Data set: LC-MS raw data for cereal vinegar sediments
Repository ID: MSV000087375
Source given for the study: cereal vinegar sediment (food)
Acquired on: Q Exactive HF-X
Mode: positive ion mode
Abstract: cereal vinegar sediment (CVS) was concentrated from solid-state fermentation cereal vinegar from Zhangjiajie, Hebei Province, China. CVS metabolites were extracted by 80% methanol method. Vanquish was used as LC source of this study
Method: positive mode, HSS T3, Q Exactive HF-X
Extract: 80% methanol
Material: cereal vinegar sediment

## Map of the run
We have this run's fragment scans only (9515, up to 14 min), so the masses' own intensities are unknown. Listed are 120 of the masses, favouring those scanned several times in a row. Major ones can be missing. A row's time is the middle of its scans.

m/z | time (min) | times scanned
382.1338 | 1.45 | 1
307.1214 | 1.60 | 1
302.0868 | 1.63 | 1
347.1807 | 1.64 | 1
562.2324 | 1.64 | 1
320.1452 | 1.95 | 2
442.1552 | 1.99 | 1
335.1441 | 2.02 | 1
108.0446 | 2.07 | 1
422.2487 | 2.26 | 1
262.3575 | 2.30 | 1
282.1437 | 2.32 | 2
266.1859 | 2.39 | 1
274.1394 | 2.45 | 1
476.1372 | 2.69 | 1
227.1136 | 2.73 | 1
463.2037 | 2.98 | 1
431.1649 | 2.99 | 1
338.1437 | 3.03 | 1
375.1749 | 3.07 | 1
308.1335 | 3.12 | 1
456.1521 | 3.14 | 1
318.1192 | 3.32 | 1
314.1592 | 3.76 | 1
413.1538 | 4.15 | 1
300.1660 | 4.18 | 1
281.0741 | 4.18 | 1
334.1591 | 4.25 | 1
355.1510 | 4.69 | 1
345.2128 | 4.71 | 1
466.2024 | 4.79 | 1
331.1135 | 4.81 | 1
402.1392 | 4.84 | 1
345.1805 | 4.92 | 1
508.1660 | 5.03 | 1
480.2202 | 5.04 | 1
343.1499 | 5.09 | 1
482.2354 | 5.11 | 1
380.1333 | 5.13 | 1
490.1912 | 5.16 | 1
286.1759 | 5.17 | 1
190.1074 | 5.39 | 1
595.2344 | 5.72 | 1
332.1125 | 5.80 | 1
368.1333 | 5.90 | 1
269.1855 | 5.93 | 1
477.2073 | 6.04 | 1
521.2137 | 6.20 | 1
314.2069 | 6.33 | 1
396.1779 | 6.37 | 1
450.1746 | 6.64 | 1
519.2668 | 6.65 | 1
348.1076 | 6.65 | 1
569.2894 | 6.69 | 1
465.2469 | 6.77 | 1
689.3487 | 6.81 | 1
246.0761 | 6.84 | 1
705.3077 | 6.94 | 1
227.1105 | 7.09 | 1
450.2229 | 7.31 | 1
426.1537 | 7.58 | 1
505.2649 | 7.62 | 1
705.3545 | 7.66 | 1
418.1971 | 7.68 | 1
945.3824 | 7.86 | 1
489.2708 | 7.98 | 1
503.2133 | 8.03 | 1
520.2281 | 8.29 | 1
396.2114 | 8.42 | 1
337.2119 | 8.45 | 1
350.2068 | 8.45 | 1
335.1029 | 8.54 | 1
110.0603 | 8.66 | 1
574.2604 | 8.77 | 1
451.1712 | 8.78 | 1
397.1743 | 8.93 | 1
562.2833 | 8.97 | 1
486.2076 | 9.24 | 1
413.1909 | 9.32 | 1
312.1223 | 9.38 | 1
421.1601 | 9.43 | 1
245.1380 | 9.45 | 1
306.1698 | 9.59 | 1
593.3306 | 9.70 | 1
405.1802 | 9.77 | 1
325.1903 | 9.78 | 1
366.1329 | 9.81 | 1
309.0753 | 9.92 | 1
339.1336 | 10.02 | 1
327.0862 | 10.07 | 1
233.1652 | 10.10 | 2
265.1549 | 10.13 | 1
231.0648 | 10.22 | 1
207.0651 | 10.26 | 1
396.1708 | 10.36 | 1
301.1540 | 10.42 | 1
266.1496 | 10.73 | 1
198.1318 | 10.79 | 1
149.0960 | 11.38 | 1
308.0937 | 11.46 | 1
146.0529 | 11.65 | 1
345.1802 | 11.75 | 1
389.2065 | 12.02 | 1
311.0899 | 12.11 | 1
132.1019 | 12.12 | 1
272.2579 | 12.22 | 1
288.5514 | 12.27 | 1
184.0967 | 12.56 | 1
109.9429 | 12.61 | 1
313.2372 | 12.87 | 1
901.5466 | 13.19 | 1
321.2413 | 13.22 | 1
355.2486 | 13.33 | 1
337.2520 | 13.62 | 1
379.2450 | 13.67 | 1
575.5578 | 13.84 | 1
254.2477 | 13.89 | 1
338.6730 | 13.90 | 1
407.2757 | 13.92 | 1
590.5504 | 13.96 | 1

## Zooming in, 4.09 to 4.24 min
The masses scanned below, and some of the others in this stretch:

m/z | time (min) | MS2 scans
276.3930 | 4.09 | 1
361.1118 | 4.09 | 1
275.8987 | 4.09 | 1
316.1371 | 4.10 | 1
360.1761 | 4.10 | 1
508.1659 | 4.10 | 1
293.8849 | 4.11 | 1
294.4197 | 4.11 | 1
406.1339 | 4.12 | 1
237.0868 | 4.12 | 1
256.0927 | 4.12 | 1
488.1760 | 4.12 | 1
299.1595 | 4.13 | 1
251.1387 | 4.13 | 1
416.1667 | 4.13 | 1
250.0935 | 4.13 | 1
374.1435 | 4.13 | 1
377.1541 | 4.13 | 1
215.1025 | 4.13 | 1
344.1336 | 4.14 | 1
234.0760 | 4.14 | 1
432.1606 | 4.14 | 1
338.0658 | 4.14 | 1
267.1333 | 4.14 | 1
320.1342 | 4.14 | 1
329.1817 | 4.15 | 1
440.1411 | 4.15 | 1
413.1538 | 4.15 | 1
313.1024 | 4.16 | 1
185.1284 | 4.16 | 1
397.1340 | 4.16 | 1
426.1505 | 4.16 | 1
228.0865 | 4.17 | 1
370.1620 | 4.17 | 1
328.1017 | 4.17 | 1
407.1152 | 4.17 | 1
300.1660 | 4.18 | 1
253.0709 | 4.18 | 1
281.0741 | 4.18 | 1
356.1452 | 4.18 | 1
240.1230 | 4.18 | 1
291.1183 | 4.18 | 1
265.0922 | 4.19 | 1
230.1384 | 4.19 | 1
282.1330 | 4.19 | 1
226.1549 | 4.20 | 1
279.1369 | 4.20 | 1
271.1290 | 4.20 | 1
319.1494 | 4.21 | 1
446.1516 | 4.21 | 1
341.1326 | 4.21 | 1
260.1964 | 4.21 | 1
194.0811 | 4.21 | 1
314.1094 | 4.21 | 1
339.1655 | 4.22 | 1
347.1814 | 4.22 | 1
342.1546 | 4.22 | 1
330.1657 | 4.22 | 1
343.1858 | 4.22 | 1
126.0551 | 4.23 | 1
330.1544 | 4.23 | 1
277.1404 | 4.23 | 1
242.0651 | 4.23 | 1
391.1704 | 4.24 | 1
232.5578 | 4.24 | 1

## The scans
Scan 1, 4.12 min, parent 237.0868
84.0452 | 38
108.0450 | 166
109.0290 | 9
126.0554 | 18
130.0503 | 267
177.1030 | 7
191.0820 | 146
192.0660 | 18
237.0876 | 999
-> Likely formula C11H12N2O4 ([M+H]+, ion C11H13N2O4+). (p = 0.77). Class: Carboxylic acids and derivatives.
Annotated peaks:
237.0876 precursor
192.0660 C10H10NO3+ (CH3NO lost)
191.0820 C10H11N2O2+ (CH2O2 lost)
130.0503 C5H8NO3+
126.0554 C6H8NO2+
108.0450 C6H6NO+
84.0452 C4H6NO+

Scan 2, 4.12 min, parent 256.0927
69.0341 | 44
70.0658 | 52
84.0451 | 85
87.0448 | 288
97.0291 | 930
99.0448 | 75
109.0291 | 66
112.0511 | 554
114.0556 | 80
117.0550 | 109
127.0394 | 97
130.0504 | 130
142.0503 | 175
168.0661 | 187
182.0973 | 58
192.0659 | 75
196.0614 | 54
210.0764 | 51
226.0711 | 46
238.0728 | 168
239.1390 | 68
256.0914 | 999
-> Tentative formulas, best first: C10H14N3O5+ 0.73. Assuming C10H14N3O5+: peaks explained: 196.0614 C9H10NO4+, 168.0661 C8H10NO3+, 142.0503 C6H8NO3+, 130.0504 C5H8NO3+, 127.0394 C6H7O3+, 117.0550 C5H9O3+, 112.0511 C4H6N3O+, 109.0291 C6H5O2+, 99.0448 C5H7O2+, 97.0291 C5H5O2+, 87.0448 C4H7O2+, 84.0451 C4H6NO+, 70.0658 C4H8N+, 69.0341 C4H5O+.

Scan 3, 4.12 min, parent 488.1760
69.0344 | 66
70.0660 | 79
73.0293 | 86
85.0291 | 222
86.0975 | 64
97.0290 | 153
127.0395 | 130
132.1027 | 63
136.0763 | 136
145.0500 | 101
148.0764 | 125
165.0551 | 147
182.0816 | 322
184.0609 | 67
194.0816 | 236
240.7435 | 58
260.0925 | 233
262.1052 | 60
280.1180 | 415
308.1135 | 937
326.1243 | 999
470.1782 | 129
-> Composition C21H30NO12+; not identified further. (p = 1.00).
Annotated peaks:
326.1243 C15H20NO7+
308.1135 C15H18NO6+
260.0925 C14H14NO4+
194.0816 C10H12NO3+
184.0609 C8H10NO4+
182.0816 C9H12NO3+
165.0551 C9H9O3+
148.0764 C9H10NO+
145.0500 C6H9O4+
136.0763 C8H10NO+
132.1027 C6H14NO2+
127.0395 C6H7O3+
97.0290 C5H5O2+
86.0975 C5H12N+
85.0291 C4H5O2+
73.0293 C3H5O2+
70.0660 C4H8N+
69.0344 C4H5O+

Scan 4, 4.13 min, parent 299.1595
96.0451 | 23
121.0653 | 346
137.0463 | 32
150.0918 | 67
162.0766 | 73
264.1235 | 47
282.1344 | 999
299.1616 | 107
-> Composition C14H23N2O5+; not identified further. (p = 0.99).
Annotated peaks:
299.1616 precursor
282.1344 C14H20NO5+ (NH3 lost)
264.1235 C14H18NO4+ (H2O + NH3 lost)
162.0766 C6H12NO4+
150.0918 C9H12NO+
121.0653 C8H9O+

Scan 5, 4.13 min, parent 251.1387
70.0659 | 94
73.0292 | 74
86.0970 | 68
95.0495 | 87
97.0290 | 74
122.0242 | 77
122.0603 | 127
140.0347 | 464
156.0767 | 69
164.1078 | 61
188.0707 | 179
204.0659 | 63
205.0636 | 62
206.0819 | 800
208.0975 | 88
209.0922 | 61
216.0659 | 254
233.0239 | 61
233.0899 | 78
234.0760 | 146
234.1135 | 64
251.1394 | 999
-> Ion formula probably C13H19N2O3+. (p = 0.72).
Annotated peaks:
251.1394 precursor
234.1135 C13H16NO3+ (NH3 lost)
209.0922 C10H13N2O3+ (C3H6 lost)
208.0975 C11H14NO3+ (C2H5N lost)
206.0819 C11H12NO3+ (C2H7N lost)
188.0707 C11H10NO2+
164.1078 C10H14NO+ (C3H5NO2 lost)
140.0347 C6H6NO3+
122.0603 C7H8NO+
122.0242 C6H4NO2+
97.0290 C5H5O2+
95.0495 C6H7O+
86.0970 C5H12N+
73.0292 C3H5O2+
70.0659 C4H8N+

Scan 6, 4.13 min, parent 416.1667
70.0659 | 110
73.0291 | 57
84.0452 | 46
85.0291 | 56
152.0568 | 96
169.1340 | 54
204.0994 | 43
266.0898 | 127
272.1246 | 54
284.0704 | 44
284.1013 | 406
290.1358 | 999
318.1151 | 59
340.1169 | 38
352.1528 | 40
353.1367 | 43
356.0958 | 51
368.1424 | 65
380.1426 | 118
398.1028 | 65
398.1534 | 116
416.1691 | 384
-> Small ions: 169.1340 C9H17N2O+, 85.0291 C4H5O2+, 73.0291 C3H5O2+, 70.0659 C4H8N+.

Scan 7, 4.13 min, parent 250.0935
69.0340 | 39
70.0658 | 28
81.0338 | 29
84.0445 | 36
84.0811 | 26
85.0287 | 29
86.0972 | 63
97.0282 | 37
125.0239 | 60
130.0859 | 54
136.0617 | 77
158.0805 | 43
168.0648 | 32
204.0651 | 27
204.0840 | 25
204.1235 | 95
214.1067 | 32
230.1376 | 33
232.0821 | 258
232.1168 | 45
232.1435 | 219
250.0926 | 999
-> Small ions: 86.0972 C5H12N+, 85.0287 C4H5O2+, 84.0811 C5H10N+, 84.0445 C4H6NO+, 81.0338 C5H5O+, 70.0658 C4H8N+, 69.0340 C4H5O+. Often a marker: 86.0972 (leucine or isoleucine immonium); isomers are possible.

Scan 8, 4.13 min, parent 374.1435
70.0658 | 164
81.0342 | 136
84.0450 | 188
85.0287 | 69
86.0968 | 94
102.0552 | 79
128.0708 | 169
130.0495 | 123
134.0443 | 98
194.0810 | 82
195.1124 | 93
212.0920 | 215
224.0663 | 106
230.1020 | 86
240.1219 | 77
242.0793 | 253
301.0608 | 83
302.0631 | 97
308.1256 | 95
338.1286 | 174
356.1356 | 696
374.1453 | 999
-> Losses from the precursor: H2O to 356.1356, C6H10O5 to 212.0920, C6H12O6 to 194.0810. Small ions: 128.0708 C6H10NO2+, 102.0552 C4H8NO2+, 86.0968 C5H12N+, 85.0287 C4H5O2+, 84.0450 C4H6NO+, 81.0342 C5H5O+, 70.0658 C4H8N+. Often a marker: 84.0450 (glutamate or glutamine fragment), 70.0658 (proline immonium); isomers are possible.

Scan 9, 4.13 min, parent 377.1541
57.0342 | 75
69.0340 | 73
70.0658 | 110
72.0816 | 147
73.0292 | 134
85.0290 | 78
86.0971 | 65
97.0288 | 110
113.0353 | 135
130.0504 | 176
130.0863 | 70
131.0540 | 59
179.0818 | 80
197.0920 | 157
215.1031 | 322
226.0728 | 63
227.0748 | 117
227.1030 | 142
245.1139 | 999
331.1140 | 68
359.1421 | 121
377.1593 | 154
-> Likely formula C15H24N2O9 ([M+H]+, ion C15H25N2O9+). (p = 0.89).
Annotated peaks:
377.1593 precursor
331.1140 C13H19N2O8+ (C2H6O lost)
245.1139 C10H17N2O5+
227.1030 C10H15N2O4+
226.0728 C10H12NO5+
215.1031 C9H15N2O4+
197.0920 C9H13N2O3+
179.0818 C9H11N2O2+
130.0863 C6H12NO2+
130.0504 C5H8NO3+
113.0353 C4H5N2O2+
97.0288 C5H5O2+
86.0971 C5H12N+
85.0290 C4H5O2+
73.0292 C3H5O2+
72.0816 C4H10N+
70.0658 C4H8N+
69.0340 C4H5O+
57.0342 C3H5O+

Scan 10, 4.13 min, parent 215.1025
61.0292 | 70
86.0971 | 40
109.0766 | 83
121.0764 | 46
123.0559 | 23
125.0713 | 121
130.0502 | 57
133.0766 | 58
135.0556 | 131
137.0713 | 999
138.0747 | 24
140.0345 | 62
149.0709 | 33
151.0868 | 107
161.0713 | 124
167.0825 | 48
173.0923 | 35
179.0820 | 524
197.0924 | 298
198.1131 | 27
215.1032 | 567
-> Composition C9H15N2O4+; not identified further. (p = 1.00).
Annotated peaks:
215.1032 precursor
197.0924 C9H13N2O3+ (H2O lost)
179.0820 C9H11N2O2+ (2 H2O lost)
167.0825 C8H11N2O2+ (CH4O2 lost)
161.0713 C9H9N2O+ (3 H2O lost)
151.0868 C8H11N2O+ (CH2O2 + H2O lost)
140.0345 C6H6NO3+ (C3H9NO lost)
137.0713 C7H9N2O+ (C2H6O3 lost)
135.0556 C7H7N2O+
133.0766 C8H9N2+
130.0502 C5H8NO3+ (C4H7NO lost)
125.0713 C6H9N2O+ (C3H6O3 lost)
121.0764 C7H9N2+ (C2H6O4 lost)
109.0766 C6H9N2+
61.0292 C2H5O2+

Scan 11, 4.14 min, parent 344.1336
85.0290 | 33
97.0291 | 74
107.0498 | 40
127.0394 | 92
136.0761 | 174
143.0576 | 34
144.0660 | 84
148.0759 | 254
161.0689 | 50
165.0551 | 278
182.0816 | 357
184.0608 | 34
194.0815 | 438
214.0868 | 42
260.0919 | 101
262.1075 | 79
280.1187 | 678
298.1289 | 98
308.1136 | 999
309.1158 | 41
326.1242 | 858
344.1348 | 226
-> [M+H]+ of C15H21NO8; probably N-Fructosyl tyrosine, O=C(O)C(Cc1ccc(O)cc1)NCC1(O)OC(CO)C(O)C1O or a near isomer. (p = 0.86). Class: Carboxylic acids and derivatives.
Annotated peaks:
344.1348 precursor
326.1242 C15H20NO7+ (H2O lost)
308.1136 C15H18NO6+ (2 H2O lost)
298.1289 C14H20NO6+ (CH2O2 lost)
280.1187 C14H18NO5+ (CH2O2 + H2O lost)
260.0919 C14H14NO4+
214.0868 C13H12NO2+
194.0815 C10H12NO3+
182.0816 C9H12NO3+
165.0551 C9H9O3+
148.0759 C9H10NO+
144.0660 C6H10NO3+
136.0761 C8H10NO+
127.0394 C6H7O3+
97.0291 C5H5O2+
Possible structures for C15H21NO8 [M+H]+ (probability):
26% N-Fructosyl tyrosine, O=C(O)C(Cc1ccc(O)cc1)NCC1(O)OC(CO)C(O)C1O
15% N-(1-deoxy-fructopyranos-1-yl)-tyrosine betaine, O=C(O)C(Cc1ccc(O)cc1)NCC1(O)OCC(O)C(O)C1O
3% O=C(O)C(Cc1ccc(O)cc1)NCC(=O)C(O)C(O)C(O)CO
56% none of these

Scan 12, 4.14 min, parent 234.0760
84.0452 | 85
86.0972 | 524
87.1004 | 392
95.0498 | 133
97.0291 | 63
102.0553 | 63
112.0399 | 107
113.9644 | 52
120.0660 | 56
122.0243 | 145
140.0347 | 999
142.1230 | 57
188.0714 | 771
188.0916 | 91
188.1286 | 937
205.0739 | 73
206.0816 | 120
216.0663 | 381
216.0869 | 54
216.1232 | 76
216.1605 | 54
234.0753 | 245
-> Composition C12H12NO4+; not identified further. (p = 0.99).
Annotated peaks:
234.0753 precursor
216.0663 C12H10NO3+ (H2O lost)
206.0816 C11H12NO3+ (CO lost)
188.0714 C11H10NO2+ (CH2O2 lost)
140.0347 C6H6NO3+ (C6H6O lost)
122.0243 C6H4NO2+
112.0399 C5H6NO2+
102.0553 C4H8NO2+
97.0291 C5H5O2+
95.0498 C6H7O+
84.0452 C4H6NO+

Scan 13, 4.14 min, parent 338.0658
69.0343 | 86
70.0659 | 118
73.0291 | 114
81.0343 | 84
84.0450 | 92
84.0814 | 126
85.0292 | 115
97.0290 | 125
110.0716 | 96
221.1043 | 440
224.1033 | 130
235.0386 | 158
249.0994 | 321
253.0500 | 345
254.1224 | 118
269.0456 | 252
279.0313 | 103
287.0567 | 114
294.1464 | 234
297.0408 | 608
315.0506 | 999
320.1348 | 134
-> Small ions: 110.0716 C5H8N3+, 97.0290 C5H5O2+, 85.0292 C4H5O2+, 84.0814 C5H10N+, 84.0450 C4H6NO+, 81.0343 C5H5O+, 73.0291 C3H5O2+, 70.0659 C4H8N+, 69.0343 C4H5O+.

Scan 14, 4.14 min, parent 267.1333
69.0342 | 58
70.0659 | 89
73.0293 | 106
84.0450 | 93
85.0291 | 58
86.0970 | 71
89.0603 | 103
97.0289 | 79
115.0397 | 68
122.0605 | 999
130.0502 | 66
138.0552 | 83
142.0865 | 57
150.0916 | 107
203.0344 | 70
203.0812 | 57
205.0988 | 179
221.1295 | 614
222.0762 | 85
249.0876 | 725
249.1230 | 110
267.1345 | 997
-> Composition C13H19N2O4+; not identified further. (p = 0.98).
Annotated peaks:
267.1345 precursor
222.0762 C11H12NO4+ (C2H7N lost)
221.1295 C12H17N2O2+ (CH2O2 lost)
205.0988 C11H13N2O2+ (C2H6O2 lost)
150.0916 C9H12NO+
142.0865 C7H12NO2+
138.0552 C7H8NO2+
130.0502 C5H8NO3+
122.0605 C7H8NO+
115.0397 C5H7O3+
97.0289 C5H5O2+
89.0603 C4H9O2+
86.0970 C5H12N+
85.0291 C4H5O2+
84.0450 C4H6NO+
73.0293 C3H5O2+
70.0659 C4H8N+
69.0342 C4H5O+

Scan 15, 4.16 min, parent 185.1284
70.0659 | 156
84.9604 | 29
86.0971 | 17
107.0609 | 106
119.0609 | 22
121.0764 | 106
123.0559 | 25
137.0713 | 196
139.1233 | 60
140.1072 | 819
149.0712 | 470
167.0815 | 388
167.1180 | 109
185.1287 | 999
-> Composition C9H17N2O2+; not identified further. (p = 1.00).
Annotated peaks:
185.1287 precursor
167.1180 C9H15N2O+ (H2O lost)
140.1072 C8H14NO+ (CH3NO lost)
139.1233 C8H15N2+ (CH2O2 lost)
137.0713 C7H9N2O+
121.0764 C7H9N2+
107.0609 C6H7N2+
70.0659 C4H8N+

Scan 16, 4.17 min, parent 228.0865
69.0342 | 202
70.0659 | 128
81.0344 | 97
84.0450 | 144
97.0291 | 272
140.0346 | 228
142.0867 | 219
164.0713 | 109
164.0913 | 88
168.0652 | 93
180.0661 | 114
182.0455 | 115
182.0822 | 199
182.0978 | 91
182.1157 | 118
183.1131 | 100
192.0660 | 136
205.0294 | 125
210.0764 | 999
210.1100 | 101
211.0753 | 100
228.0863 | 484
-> Likely formula C10H13NO5 ([M+H]+, ion C10H14NO5+). (p = 0.85).
Annotated peaks:
228.0863 precursor
210.0764 C10H12NO4+ (H2O lost)
192.0660 C10H10NO3+ (2 H2O lost)
182.0822 C9H12NO3+ (CH2O2 lost)
182.0455 C8H8NO4+ (C2H6O lost)
180.0661 C9H10NO3+ (CH4O2 lost)
164.0713 C9H10NO2+ (CH2O2 + H2O lost)
142.0867 C7H12NO2+ (C3H2O3 lost)
140.0346 C6H6NO3+ (C4H8O2 lost)
97.0291 C5H5O2+
84.0450 C4H6NO+
81.0344 C5H5O+
70.0659 C4H8N+
69.0342 C4H5O+

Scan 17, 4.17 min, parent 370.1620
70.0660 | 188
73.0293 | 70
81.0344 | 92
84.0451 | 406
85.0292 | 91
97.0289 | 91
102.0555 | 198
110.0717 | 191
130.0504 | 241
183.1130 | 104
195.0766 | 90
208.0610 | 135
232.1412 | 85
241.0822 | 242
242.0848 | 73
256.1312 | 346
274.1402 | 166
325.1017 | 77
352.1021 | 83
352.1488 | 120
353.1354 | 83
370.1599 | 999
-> Small ions: 130.0504 C5H8NO3+, 110.0717 C5H8N3+, 102.0555 C4H8NO2+, 97.0289 C5H5O2+, 85.0292 C4H5O2+, 84.0451 C4H6NO+, 81.0344 C5H5O+, 73.0293 C3H5O2+, 70.0660 C4H8N+. Often a marker: 110.0717 (histidine immonium), 84.0451 (glutamate or glutamine fragment), 70.0660 (proline immonium); isomers are possible.

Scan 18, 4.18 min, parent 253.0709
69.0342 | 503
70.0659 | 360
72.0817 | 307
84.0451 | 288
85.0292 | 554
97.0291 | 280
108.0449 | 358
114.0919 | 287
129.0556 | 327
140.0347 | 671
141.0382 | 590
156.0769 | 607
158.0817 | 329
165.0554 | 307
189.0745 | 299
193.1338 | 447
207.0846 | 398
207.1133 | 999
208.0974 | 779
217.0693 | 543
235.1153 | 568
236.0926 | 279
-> Small ions: 156.0769 C6H10N3O2+, 129.0556 C6H9O3+, 108.0449 C6H6NO+, 97.0291 C5H5O2+, 85.0292 C4H5O2+, 84.0451 C4H6NO+, 72.0817 C4H10N+, 70.0659 C4H8N+, 69.0342 C4H5O+. Often a marker: 84.0451 (glutamate or glutamine fragment), 70.0659 (proline immonium); isomers are possible.

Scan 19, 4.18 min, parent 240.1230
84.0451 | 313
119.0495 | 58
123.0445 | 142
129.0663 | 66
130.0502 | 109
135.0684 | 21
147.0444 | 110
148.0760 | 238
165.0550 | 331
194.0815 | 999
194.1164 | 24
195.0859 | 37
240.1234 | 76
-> Composition C12H18NO4+; not identified further. (p = 1.00).
Annotated peaks:
240.1234 precursor
194.0815 C10H12NO3+ (C2H6O lost)
165.0550 C9H9O3+ (C3H9NO lost)
148.0760 C9H10NO+ (C3H8O3 lost)
147.0444 C9H7O2+
130.0502 C5H8NO3+
123.0445 C7H7O2+
119.0495 C8H7O+
84.0451 C4H6NO+

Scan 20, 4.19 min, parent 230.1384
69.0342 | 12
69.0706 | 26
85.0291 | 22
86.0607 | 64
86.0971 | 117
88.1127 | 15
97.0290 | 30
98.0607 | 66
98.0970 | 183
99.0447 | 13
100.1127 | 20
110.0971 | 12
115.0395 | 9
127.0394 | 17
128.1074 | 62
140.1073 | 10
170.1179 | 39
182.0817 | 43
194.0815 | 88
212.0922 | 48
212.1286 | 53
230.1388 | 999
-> Composition C11H20NO4+; not identified further. (p = 0.99).
Annotated peaks:
230.1388 precursor
212.1286 C11H18NO3+ (H2O lost)
182.0817 C9H12NO3+
170.1179 C9H16NO2+ (C2H4O2 lost)
140.1073 C8H14NO+ (C3H6O3 lost)
128.1074 C7H14NO+
127.0394 C6H7O3+
115.0395 C5H7O3+
110.0971 C7H12N+
100.1127 C6H14N+
99.0447 C5H7O2+
98.0970 C6H12N+
98.0607 C5H8NO+
97.0290 C5H5O2+
88.1127 C5H14N+
86.0971 C5H12N+
86.0607 C4H8NO+
85.0291 C4H5O2+
69.0706 C5H9+
69.0342 C4H5O+

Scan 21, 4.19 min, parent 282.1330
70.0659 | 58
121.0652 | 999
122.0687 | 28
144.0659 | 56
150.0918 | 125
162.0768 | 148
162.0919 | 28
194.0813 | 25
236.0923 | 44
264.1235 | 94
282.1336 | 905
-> Composition C14H20NO5+; not identified further. (p = 1.00).
Annotated peaks:
282.1336 precursor
264.1235 C14H18NO4+ (H2O lost)
236.0923 C12H14NO4+ (C2H6O lost)
162.0768 C6H12NO4+
150.0918 C9H12NO+
144.0659 C6H10NO3+
121.0652 C8H9O+
70.0659 C4H8N+

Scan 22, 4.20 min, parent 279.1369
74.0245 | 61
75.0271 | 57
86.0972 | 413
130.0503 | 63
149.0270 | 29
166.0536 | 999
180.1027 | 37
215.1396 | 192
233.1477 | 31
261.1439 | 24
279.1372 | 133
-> Likely formula C11H22N2O4S ([M+H]+, ion C11H23N2O4S+). (p = 0.97).
Annotated peaks:
279.1372 precursor
215.1396 C10H19N2O3+ (CH4OS lost)
166.0536 C5H12NO3S+
130.0503 C5H8NO3+
86.0972 C5H12N+
75.0271 C3H7S+
74.0245 C2H4NO2+
Possible structures for C11H22N2O4S [M+H]+ (probability):
39% Ile-Met(O), CCC(C)C(N)C(=O)NC(CC[S+](C)[O-])C(=O)O
18% CC(C)CC(N)C(=O)NC(CCS(C)=O)C(=O)O
43% none of these

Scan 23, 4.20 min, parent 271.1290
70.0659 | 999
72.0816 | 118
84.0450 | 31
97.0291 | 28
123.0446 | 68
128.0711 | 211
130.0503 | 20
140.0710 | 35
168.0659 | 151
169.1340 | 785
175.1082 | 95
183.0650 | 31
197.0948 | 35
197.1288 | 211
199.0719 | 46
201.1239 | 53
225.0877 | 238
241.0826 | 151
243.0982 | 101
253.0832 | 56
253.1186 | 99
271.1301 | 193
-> Composition C12H19N2O5+; not identified further. (p = 0.99).
Annotated peaks:
271.1301 precursor
253.1186 C12H17N2O4+ (H2O lost)
243.0982 C10H15N2O5+ (C2H4 lost)
241.0826 C10H13N2O5+ (C2H6 lost)
225.0877 C10H13N2O4+ (C2H6O lost)
201.1239 C9H17N2O3+ (C3H2O2 lost)
199.0719 C8H11N2O4+ (C4H8O lost)
197.1288 C10H17N2O2+ (C2H2O3 lost)
175.1082 C7H15N2O3+ (C5H4O2 lost)
169.1340 C9H17N2O+
168.0659 C8H10NO3+
128.0711 C6H10NO2+
123.0446 C7H7O2+
72.0816 C4H10N+
70.0659 C4H8N+

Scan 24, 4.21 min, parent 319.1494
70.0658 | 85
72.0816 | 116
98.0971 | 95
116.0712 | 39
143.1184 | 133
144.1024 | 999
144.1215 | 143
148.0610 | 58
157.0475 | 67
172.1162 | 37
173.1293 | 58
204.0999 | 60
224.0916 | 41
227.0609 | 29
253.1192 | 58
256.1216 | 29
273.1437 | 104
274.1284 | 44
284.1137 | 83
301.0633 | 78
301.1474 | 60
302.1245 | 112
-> Likely formula C13H22N2O7 ([M+H]+, ion C13H23N2O7+). (p = 0.97).
Annotated peaks:
302.1245 C13H20NO7+ (NH3 lost)
284.1137 C13H18NO6+ (H2O + NH3 lost)
253.1192 C12H17N2O4+
173.1293 C8H17N2O2+
148.0610 C5H10NO4+
144.1024 C7H14NO2+
143.1184 C7H15N2O+
98.0971 C6H12N+
72.0816 C4H10N+
70.0658 C4H8N+

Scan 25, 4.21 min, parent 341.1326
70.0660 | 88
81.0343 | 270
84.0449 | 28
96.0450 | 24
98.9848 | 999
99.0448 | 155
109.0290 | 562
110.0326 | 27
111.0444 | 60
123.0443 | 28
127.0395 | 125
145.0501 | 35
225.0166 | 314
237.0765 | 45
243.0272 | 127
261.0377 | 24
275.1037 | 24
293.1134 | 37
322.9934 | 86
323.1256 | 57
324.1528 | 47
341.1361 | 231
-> Likely formula C13H22N2O7 ([M+Na]+, ion C13H22N2NaO7+). This ion alone may not settle the call. (p = 0.89).
Annotated peaks:
341.1361 precursor
237.0765 C12H13O5+
127.0395 C6H7O3+
111.0444 C6H7O2+
109.0290 C6H5O2+
99.0448 C5H7O2+
81.0343 C5H5O+
70.0660 C4H8N+

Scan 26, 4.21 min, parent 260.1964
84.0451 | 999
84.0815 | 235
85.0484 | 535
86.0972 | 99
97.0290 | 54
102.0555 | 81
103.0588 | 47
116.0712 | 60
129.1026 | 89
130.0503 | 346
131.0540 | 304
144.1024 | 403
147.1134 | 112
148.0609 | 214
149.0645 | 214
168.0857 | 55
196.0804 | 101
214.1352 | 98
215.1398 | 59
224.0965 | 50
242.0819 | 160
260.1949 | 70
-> Likely formula C12H25N3O3 ([M+H]+, ion C12H26N3O3+). (p = 0.92).
Annotated peaks:
215.1398 C10H19N2O3+ (C2H7N lost)
147.1134 C6H15N2O2+
144.1024 C7H14NO2+
130.0503 C5H8NO3+
129.1026 C6H13N2O+
116.0712 C5H10NO2+
102.0555 C4H8NO2+
97.0290 C5H5O2+
86.0972 C5H12N+
84.0815 C5H10N+
84.0451 C4H6NO+

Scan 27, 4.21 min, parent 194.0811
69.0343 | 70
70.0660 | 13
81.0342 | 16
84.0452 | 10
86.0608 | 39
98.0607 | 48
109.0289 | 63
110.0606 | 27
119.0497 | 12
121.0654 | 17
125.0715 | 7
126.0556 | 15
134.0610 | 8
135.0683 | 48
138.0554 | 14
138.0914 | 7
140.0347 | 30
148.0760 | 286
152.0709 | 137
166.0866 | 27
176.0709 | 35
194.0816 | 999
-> Composition C10H12NO3+; not identified further. Possibly formed in the source. (p = 1.00).
Annotated peaks:
194.0816 precursor
176.0709 C10H10NO2+ (H2O lost)
166.0866 C9H12NO2+ (CO lost)
152.0709 C8H10NO2+ (C2H2O lost)
148.0760 C9H10NO+ (CH2O2 lost)
140.0347 C6H6NO3+ (C4H6 lost)
138.0554 C7H8NO2+ (C3H4O lost)
135.0683 C8H9NO+•
126.0556 C6H8NO2+ (C4H4O lost)
121.0654 C8H9O+ (C2H3NO2 lost)
119.0497 C8H7O+ (C2H5NO2 lost)
110.0606 C6H8NO+ (C4H4O2 lost)
109.0289 C6H5O2+ (C4H7NO lost)
98.0607 C5H8NO+ (C5H4O2 lost)
86.0608 C4H8NO+
81.0342 C5H5O+
70.0660 C4H8N+
69.0343 C4H5O+

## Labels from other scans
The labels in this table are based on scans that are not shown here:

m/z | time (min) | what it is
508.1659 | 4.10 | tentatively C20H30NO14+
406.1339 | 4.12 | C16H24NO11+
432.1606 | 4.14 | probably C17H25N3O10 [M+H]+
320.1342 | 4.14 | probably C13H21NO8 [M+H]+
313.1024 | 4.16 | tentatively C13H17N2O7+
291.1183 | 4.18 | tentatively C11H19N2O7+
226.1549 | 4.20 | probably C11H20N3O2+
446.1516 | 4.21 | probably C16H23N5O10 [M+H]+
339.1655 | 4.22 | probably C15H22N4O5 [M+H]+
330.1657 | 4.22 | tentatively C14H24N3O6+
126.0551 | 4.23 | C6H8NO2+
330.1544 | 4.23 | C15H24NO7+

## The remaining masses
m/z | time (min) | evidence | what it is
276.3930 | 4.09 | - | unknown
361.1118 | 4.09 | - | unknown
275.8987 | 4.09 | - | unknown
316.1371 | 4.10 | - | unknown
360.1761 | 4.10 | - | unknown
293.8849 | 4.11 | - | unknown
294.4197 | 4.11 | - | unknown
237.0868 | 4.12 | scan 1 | probably C11H12N2O4 [M+H]+
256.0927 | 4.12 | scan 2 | unknown
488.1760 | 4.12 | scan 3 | C21H30NO12+
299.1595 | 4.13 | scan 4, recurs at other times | C14H23N2O5+ (perhaps background, or a peak's tail)
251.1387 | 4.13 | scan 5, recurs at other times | tentatively C13H19N2O3+ (perhaps background, or a peak's tail)
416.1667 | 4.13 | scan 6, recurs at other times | unknown (perhaps background, or a peak's tail)
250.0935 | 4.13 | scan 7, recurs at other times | unknown (perhaps background, or a peak's tail)
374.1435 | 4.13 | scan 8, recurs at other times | unknown (perhaps background, or a peak's tail)
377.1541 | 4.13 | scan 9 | probably C15H24N2O9 [M+H]+
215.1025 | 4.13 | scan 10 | C9H15N2O4+
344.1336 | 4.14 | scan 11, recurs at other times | likely N-Fructosyl tyrosine or an isomer, C15H21NO8 [M+H]+ (perhaps background, or a peak's tail)
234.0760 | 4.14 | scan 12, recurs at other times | C12H12NO4+ (perhaps background, or a peak's tail)
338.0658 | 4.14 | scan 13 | unknown
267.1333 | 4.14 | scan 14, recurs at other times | C13H19N2O4+ (perhaps background, or a peak's tail)
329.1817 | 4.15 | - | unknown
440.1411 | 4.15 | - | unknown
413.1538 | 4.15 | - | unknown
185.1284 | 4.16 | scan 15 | C9H17N2O2+
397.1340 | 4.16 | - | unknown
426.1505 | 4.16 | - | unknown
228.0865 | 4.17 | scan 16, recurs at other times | probably C10H13NO5 [M+H]+ (perhaps background, or a peak's tail)
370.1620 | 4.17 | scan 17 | unknown
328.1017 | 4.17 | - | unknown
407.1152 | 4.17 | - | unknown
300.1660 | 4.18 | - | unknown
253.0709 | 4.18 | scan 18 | unknown
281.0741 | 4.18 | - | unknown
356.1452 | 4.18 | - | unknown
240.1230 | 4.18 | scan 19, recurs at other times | C12H18NO4+ (perhaps background, or a peak's tail)
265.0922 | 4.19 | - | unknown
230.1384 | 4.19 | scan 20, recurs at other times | C11H20NO4+ (perhaps background, or a peak's tail)
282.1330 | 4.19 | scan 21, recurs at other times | C14H20NO5+ (perhaps background, or a peak's tail)
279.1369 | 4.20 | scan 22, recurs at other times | probably C11H22N2O4S [M+H]+ (perhaps background, or a peak's tail)
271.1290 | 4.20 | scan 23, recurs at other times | C12H19N2O5+ (perhaps background, or a peak's tail)
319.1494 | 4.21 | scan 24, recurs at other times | probably C13H22N2O7 [M+H]+ (perhaps background, or a peak's tail)
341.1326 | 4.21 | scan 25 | probably C13H22N2O7 [M+Na]+
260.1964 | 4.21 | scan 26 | probably C12H25N3O3 [M+H]+
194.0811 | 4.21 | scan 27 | C10H12NO3+
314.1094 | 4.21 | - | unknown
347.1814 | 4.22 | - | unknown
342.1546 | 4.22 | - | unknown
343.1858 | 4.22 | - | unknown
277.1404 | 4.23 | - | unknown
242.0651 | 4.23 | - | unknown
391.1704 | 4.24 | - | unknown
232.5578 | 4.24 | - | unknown